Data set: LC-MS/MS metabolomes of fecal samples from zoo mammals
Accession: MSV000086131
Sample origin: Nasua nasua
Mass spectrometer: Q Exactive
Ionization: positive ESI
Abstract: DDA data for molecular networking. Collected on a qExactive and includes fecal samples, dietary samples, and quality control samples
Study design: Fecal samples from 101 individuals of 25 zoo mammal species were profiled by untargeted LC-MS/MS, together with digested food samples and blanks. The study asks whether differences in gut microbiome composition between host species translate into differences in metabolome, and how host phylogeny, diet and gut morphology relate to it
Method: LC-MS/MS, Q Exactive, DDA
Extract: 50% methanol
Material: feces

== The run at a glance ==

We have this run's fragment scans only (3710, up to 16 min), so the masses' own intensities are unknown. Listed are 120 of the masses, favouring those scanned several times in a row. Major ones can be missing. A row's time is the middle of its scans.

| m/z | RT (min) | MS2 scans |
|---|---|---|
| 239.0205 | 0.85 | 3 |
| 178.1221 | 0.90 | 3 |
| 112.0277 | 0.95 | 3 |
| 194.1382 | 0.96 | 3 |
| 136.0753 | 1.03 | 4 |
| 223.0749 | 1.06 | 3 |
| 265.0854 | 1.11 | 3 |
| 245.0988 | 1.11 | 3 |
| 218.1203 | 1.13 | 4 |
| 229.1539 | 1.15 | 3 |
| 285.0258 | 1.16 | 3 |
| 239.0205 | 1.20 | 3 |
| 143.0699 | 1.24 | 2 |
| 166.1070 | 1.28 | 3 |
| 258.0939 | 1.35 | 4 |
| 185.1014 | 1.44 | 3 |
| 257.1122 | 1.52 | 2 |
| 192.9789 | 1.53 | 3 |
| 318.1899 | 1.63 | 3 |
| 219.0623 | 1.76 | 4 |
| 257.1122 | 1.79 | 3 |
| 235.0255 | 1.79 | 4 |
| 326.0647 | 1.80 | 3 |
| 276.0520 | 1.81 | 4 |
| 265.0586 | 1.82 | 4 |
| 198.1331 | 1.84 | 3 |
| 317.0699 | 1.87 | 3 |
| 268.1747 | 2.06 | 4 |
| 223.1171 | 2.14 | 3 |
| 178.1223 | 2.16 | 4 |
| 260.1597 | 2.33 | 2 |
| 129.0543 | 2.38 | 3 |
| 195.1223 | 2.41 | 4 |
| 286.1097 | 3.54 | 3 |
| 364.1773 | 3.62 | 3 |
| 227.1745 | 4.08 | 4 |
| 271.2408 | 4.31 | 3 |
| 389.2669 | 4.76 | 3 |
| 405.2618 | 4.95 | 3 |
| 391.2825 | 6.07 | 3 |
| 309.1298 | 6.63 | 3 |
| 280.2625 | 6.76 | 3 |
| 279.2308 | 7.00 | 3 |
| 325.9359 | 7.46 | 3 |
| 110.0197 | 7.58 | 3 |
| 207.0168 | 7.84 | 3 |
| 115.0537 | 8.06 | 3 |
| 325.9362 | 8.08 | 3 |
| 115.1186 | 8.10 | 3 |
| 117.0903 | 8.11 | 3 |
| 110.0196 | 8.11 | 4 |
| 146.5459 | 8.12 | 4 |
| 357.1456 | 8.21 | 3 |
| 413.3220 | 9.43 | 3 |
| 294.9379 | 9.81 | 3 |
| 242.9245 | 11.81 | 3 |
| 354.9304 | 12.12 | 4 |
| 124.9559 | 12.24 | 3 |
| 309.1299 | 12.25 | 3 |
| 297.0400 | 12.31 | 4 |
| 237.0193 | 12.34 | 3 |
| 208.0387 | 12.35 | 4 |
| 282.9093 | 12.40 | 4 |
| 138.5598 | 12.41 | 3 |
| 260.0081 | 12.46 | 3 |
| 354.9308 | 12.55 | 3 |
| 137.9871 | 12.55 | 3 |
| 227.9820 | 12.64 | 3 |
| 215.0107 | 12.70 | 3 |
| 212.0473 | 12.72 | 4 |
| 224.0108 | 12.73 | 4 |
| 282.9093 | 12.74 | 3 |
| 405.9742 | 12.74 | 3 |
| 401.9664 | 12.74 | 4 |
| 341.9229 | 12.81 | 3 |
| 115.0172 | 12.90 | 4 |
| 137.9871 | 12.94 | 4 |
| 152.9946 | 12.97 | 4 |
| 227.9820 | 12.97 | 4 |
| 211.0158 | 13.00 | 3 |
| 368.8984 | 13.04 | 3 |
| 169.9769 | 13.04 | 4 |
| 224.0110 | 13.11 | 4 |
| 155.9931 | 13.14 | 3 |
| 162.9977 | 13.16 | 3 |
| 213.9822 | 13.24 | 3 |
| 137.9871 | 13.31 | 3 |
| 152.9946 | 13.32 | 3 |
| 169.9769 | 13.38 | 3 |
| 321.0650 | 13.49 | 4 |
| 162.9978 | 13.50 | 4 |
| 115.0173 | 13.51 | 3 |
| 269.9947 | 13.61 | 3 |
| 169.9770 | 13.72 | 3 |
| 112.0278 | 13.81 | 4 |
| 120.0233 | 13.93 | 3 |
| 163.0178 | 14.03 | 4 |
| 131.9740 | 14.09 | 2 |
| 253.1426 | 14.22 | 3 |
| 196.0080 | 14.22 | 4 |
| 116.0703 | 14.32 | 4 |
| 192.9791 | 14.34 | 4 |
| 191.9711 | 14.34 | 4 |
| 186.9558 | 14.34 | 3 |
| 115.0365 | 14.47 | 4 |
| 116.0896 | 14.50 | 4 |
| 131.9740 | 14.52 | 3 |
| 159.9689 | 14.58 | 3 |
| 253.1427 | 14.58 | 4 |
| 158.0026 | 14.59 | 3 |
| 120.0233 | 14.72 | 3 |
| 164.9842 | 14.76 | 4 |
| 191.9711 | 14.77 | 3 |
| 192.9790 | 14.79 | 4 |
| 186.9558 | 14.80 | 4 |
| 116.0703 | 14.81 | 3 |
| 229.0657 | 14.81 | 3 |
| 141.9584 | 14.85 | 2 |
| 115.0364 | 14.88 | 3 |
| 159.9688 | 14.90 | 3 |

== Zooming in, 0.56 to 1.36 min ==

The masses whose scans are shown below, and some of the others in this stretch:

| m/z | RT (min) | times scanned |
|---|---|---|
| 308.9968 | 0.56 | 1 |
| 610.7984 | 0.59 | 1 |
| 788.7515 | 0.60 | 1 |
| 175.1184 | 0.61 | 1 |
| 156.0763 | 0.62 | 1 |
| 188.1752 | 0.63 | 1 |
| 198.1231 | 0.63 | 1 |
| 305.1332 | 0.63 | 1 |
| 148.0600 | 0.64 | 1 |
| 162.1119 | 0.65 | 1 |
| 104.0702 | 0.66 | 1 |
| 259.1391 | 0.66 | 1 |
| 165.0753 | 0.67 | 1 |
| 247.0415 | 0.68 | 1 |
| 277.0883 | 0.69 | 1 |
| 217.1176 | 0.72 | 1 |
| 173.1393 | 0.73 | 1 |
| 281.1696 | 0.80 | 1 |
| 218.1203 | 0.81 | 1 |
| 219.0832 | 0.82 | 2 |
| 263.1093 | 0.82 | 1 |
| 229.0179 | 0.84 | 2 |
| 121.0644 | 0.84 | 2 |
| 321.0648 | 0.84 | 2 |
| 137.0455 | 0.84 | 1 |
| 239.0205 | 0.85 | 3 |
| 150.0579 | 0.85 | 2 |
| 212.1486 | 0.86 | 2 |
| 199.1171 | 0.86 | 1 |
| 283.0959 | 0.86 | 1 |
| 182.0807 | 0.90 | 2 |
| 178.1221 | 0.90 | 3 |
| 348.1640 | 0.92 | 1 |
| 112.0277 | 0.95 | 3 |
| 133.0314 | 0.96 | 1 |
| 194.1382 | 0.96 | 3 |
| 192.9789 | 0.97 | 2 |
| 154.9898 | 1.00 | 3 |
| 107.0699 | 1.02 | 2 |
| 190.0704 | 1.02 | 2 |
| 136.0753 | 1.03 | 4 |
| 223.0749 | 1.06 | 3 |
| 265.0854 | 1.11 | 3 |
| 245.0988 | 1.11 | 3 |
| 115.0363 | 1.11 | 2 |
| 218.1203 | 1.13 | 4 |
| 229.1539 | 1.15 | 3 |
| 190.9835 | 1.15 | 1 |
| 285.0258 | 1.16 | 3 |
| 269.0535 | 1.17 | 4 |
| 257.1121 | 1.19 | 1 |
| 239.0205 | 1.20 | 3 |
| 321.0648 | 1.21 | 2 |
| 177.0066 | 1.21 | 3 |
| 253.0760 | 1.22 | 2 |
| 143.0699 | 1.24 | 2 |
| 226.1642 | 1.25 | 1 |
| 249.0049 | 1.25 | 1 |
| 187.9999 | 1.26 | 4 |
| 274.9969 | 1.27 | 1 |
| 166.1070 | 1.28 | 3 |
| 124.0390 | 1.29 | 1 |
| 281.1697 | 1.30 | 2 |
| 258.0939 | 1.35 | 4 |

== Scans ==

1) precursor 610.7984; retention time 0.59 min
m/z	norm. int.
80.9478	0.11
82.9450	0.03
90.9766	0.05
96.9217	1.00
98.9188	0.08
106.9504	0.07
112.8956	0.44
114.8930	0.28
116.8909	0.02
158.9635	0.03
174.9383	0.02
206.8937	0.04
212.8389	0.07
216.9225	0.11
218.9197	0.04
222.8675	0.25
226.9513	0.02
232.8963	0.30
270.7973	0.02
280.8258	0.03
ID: Reads as inorganic or metal-containing ion. (p = 0.80)

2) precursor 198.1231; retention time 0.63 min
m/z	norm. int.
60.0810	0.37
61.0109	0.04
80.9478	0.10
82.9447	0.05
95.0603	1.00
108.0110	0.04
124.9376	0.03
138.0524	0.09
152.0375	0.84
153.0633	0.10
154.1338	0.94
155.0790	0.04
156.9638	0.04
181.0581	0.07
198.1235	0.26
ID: Ion formula probably C9H16N3O2+. The call may need more than this one scan. (p = 0.84).
Candidates for C9H15N3O2 [M+H]+, with the chance of each: Hercynine, C[N+](C)(C)C(Cc1cnc[nH]1)C(=O)[O-], p=0.49 | not listed, p=0.51
Peak assignments: 198.1235 = C9H16N3O2+ precursor | 154.1338 = C8H16N3+ (CO2 lost) | 95.0603 = C5H7N2+ (C4H9NO2 lost) | 60.0810 = C3H10N+ (C6H6N2O2 lost)

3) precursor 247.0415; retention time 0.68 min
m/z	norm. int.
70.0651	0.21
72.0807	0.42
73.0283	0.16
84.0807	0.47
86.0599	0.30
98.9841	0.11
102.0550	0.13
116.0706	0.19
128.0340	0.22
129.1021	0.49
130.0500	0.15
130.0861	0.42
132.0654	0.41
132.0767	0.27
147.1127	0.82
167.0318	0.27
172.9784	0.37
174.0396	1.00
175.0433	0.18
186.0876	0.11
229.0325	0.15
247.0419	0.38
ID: Mass differences fit H2O to 229.0325. Low-mass fragments fit 174.0396 C6H8NO5+, 73.0283 C3H5O2+. No confident formula. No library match.

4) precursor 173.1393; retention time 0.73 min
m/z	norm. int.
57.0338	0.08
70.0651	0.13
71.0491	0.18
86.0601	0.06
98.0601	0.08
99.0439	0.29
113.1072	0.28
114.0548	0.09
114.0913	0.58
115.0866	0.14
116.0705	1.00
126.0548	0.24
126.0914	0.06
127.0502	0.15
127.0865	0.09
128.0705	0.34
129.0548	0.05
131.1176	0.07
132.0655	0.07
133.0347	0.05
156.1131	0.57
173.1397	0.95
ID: C7H17N4O+; most likely C7H16N4O as [M+H]+. No structure assigned.

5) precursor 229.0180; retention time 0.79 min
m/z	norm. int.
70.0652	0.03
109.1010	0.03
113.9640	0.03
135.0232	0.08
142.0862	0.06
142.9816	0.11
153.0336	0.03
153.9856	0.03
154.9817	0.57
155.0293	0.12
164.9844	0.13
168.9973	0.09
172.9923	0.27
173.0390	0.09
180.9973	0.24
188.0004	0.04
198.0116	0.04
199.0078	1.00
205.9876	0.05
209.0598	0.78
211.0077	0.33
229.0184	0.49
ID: Mass differences fit H2O to 211.0077, CH2O to 199.0078. No confident formula. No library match.

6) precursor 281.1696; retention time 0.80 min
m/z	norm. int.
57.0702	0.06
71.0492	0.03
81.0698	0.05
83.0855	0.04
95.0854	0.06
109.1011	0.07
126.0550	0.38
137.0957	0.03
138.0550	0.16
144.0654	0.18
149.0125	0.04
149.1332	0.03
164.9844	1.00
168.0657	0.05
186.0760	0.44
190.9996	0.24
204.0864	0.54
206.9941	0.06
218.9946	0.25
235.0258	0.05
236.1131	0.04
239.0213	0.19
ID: C11H25N2O6+; most likely C11H21NO6 as [M+NH4]+. No structure assigned. (p = 0.97). Class: Organooxygen compounds.
Candidates for C11H21NO6 [M+NH4]+, with the chance of each: CC(=O)NC1C(OC(C)C)OC(CO)C(O)C1O, p=0.45 | CCCOC1OC(CO)C(O)C(O)C1NC(C)=O, p=0.27 | not listed, p=0.28
Peak assignments: 236.1131 = C9H18NO6+ (C2H7N lost) | 204.0864 = C8H14NO5+ | 186.0760 = C8H12NO4+ | 168.0657 = C8H10NO3+ | 144.0654 = C6H10NO3+ | 138.0550 = C7H8NO2+ | 126.0550 = C6H8NO2+ | 109.1011 = C8H13+ | 95.0854 = C7H11+ | 81.0698 = C6H9+ | 57.0702 = C4H9+

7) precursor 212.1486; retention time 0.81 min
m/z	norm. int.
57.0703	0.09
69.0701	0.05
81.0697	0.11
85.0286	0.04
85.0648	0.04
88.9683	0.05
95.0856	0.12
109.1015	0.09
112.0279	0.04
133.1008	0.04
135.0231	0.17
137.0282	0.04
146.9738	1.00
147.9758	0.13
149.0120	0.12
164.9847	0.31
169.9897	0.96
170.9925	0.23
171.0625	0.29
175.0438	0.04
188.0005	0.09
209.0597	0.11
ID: Ion formula probably C8H22NO5+. Another ion of the same compound would help confirm this. Much of the strong signal is not assigned to this ion.

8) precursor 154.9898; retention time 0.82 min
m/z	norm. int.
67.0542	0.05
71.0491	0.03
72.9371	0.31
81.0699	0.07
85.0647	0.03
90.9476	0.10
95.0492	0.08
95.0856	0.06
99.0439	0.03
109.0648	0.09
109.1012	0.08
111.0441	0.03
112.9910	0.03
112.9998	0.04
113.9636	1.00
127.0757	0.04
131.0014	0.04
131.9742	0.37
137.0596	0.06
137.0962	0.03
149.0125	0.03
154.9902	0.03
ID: Reads as inorganic or metal-containing ion. (p = 0.80)

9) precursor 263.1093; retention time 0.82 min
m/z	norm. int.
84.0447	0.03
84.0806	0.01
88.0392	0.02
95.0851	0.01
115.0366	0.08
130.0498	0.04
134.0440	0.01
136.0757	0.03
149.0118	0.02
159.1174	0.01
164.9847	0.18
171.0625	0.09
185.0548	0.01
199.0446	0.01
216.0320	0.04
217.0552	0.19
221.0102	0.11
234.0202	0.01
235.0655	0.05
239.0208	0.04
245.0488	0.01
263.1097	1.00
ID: Composition C9H20NaO7+; not identified further. This scan alone may not settle the call.

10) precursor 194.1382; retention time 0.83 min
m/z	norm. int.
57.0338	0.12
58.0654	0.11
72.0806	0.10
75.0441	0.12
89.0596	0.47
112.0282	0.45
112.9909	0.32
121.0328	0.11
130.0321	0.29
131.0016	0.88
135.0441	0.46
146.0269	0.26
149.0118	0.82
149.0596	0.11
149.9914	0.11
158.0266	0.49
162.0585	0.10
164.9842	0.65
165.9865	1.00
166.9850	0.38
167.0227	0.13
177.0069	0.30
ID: Ion formula probably C8H20NO4+. This scan alone may not settle the call. Much of the strong signal is not assigned to this ion.

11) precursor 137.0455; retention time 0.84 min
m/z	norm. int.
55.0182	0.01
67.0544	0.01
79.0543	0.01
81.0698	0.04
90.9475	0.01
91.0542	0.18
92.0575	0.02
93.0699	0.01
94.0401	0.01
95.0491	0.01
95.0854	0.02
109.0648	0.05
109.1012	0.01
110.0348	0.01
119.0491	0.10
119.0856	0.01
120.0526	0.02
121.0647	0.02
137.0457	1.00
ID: Composition C5H5N4O+; not identified further.

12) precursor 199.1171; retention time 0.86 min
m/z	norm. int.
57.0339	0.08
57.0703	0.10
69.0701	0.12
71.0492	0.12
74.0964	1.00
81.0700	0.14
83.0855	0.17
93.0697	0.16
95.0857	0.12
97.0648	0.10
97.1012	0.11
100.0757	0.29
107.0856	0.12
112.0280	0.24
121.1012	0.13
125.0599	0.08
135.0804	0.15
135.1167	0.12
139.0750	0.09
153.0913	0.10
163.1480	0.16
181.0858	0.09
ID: Composition C7H19O6+; not identified further. Another ion of the same compound would help confirm this. Much of the strong signal is not assigned to this ion.

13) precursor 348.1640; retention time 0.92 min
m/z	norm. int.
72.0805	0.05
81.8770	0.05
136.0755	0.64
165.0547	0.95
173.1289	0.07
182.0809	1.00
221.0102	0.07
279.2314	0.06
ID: Low-mass fragments fit 136.0755 C8H10NO+, 72.0805 C4H10N+. No confident formula. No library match.

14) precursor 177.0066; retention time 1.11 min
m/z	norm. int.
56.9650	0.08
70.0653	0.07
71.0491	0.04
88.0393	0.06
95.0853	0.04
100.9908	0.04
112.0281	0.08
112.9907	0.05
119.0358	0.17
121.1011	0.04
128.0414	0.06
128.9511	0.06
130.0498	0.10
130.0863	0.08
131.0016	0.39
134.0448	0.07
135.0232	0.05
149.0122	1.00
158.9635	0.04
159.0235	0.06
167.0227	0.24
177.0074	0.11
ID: Reads as metal adduct ion. (p = 0.84)

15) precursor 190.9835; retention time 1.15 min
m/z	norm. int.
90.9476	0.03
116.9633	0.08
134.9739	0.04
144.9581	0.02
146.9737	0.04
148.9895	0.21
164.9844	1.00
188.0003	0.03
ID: Reads as inorganic or metal-containing ion. (p = 0.80)

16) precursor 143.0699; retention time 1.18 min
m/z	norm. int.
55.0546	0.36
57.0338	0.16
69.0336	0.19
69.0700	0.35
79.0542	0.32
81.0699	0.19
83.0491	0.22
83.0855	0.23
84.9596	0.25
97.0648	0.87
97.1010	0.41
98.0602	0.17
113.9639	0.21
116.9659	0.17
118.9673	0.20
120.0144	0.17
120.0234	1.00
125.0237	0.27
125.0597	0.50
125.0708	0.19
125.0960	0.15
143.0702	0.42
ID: Composition C7H11O3+; not identified further. (p = 0.98).
Peak assignments: 143.0702 = C7H11O3+ precursor | 125.0597 = C7H9O2+ (H2O lost) | 97.0648 = C6H9O+ (CH2O2 lost) | 83.0491 = C5H7O+ (C2H4O2 lost) | 81.0699 = C6H9+ (CH2O3 lost) | 79.0542 = C6H7+ (CH2O2 + H2O lost) | 69.0700 = C5H9+ (C2H2O3 lost) | 69.0336 = C4H5O+ (C3H6O2 lost) | 57.0338 = C3H5O+ (C4H6O2 lost) | 55.0546 = C4H7+ (C3H4O3 lost)

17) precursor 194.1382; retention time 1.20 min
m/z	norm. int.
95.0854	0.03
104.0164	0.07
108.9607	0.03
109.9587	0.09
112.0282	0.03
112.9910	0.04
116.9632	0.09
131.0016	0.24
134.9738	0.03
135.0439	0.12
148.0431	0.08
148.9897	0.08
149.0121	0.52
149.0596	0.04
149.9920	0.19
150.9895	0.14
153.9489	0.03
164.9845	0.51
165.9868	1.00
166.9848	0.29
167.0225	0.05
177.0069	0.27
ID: Ion formula probably C8H20NO4+. Another ion of the same compound would help confirm this. Much of the strong signal is not assigned to this ion.

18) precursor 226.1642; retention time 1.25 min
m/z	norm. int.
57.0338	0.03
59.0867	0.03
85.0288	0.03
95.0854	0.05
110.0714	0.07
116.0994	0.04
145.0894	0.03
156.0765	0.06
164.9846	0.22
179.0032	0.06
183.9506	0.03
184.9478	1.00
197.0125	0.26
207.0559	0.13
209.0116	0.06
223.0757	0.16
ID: Low-mass fragments fit 95.0854 C7H11+. No confident formula. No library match.

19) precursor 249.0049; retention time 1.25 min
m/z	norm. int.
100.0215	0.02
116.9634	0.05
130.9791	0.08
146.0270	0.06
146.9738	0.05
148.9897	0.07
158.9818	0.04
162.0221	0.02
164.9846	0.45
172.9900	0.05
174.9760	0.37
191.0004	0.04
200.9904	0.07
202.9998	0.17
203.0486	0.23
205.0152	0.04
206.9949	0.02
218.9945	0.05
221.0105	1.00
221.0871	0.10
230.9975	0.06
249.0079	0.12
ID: Mass differences fit CO to 221.0105, CH2O2 to 202.9998. No confident formula. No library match.

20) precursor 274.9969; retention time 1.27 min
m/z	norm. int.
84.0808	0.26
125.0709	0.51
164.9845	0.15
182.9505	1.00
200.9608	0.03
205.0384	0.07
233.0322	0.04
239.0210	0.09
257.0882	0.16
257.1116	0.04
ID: Reads as inorganic or metal-containing ion. (p = 0.80)

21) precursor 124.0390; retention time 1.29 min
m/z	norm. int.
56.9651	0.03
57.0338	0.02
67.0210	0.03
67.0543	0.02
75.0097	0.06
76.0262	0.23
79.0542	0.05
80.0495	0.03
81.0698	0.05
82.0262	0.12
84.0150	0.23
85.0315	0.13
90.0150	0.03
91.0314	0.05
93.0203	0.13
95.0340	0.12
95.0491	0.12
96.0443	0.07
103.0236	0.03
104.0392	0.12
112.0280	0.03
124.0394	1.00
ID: C6H6NO2+; most likely C6H5NO2 as [M+H]+. No structure assigned.

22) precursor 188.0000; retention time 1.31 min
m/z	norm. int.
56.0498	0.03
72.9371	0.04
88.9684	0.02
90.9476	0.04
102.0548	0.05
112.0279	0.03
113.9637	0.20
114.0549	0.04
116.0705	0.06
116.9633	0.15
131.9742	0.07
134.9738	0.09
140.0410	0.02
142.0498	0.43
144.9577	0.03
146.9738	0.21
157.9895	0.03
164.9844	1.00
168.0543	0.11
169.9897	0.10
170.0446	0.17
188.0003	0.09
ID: Reads as inorganic or metal-containing ion. (p = 0.80)

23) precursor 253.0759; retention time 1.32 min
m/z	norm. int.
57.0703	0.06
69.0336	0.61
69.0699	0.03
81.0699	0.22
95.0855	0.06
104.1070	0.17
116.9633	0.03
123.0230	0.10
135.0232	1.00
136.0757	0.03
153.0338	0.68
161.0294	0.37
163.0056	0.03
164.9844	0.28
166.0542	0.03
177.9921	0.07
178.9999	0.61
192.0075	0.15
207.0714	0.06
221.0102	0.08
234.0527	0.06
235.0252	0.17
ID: Low-mass fragments fit 95.0855 C7H11+, 81.0699 C6H9+, 69.0336 C4H5O+, 57.0703 C4H9+. No confident formula. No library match.

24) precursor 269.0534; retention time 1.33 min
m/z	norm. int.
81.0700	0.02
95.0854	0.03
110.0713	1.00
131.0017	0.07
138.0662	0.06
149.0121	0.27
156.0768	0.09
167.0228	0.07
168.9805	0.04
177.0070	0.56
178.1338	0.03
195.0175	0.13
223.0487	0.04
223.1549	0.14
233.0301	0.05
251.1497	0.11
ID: Low-mass fragments fit 138.0662 C6H8N3O+, 110.0713 C5H8N3+. No confident formula. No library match.

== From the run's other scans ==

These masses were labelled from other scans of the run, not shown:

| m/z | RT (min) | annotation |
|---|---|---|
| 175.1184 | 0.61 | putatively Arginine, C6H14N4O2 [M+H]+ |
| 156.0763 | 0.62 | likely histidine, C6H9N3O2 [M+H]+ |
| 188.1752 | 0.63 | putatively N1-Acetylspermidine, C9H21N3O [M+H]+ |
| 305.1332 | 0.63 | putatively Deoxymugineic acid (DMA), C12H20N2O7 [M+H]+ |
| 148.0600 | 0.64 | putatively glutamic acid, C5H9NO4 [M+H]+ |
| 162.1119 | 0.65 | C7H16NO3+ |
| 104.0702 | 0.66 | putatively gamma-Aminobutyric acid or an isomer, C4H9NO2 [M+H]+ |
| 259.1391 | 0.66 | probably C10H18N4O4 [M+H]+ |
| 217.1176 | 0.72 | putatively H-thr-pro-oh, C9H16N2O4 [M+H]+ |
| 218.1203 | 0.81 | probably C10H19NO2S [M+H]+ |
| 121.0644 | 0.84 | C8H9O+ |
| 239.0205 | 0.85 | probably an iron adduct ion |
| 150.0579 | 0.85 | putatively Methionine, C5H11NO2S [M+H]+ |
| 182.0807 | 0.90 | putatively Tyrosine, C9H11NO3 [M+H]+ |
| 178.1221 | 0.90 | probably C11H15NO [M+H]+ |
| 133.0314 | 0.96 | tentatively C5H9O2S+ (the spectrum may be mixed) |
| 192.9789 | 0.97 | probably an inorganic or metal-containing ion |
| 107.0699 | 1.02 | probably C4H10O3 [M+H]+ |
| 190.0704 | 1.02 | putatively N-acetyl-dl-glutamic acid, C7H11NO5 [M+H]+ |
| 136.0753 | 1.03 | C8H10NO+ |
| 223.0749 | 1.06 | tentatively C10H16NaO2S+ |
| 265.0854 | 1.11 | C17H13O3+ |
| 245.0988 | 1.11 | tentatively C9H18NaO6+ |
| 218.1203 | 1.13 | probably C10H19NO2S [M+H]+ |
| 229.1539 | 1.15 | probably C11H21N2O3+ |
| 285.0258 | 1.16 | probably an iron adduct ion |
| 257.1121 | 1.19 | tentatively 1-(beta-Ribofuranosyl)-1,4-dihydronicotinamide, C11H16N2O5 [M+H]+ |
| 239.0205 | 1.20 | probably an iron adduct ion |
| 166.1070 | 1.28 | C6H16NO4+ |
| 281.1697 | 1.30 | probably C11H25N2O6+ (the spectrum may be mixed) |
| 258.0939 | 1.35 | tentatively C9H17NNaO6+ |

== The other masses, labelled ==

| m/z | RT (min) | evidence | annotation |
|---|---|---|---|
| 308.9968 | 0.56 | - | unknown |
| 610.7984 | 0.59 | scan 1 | probably an inorganic or metal-containing ion |
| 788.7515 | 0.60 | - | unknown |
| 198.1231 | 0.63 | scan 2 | tentatively C9H16N3O2+ |
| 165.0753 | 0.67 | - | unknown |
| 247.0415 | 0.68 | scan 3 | unknown |
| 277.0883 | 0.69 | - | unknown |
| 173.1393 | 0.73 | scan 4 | probably C7H16N4O [M+H]+ |
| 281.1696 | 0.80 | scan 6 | probably C11H21NO6 [M+NH4]+ |
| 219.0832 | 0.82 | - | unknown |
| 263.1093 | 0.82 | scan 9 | probably C9H20NaO7+ |
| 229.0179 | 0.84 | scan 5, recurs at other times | unknown (perhaps background, or a peak's tail) |
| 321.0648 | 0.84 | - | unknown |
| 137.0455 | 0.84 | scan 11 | probably C5H5N4O+ |
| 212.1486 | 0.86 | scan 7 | tentatively C8H22NO5+ (the spectrum may be mixed) |
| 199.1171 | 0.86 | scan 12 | probably C7H19O6+ (the spectrum may be mixed) |
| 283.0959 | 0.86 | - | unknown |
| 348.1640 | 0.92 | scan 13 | unknown |
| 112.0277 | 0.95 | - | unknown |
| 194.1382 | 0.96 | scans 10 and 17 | tentatively C8H20NO4+ (the spectrum may be mixed) |
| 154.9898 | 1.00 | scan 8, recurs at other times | probably an inorganic or metal-containing ion (perhaps background, or a peak's tail) |
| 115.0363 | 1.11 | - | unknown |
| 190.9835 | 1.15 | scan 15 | probably an inorganic or metal-containing ion |
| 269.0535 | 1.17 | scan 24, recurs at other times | unknown (perhaps background, or a peak's tail) |
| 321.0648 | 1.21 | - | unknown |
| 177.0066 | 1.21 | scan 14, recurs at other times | probably a metal adduct ion (perhaps background, or a peak's tail) |
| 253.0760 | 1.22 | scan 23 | unknown |
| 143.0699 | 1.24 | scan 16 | C7H11O3+ |
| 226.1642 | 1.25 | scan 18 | unknown |
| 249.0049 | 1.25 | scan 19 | unknown |
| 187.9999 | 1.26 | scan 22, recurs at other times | probably an inorganic or metal-containing ion (perhaps background, or a peak's tail) |
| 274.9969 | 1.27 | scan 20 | probably an inorganic or metal-containing ion |
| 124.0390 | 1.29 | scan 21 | probably C6H5NO2 [M+H]+ |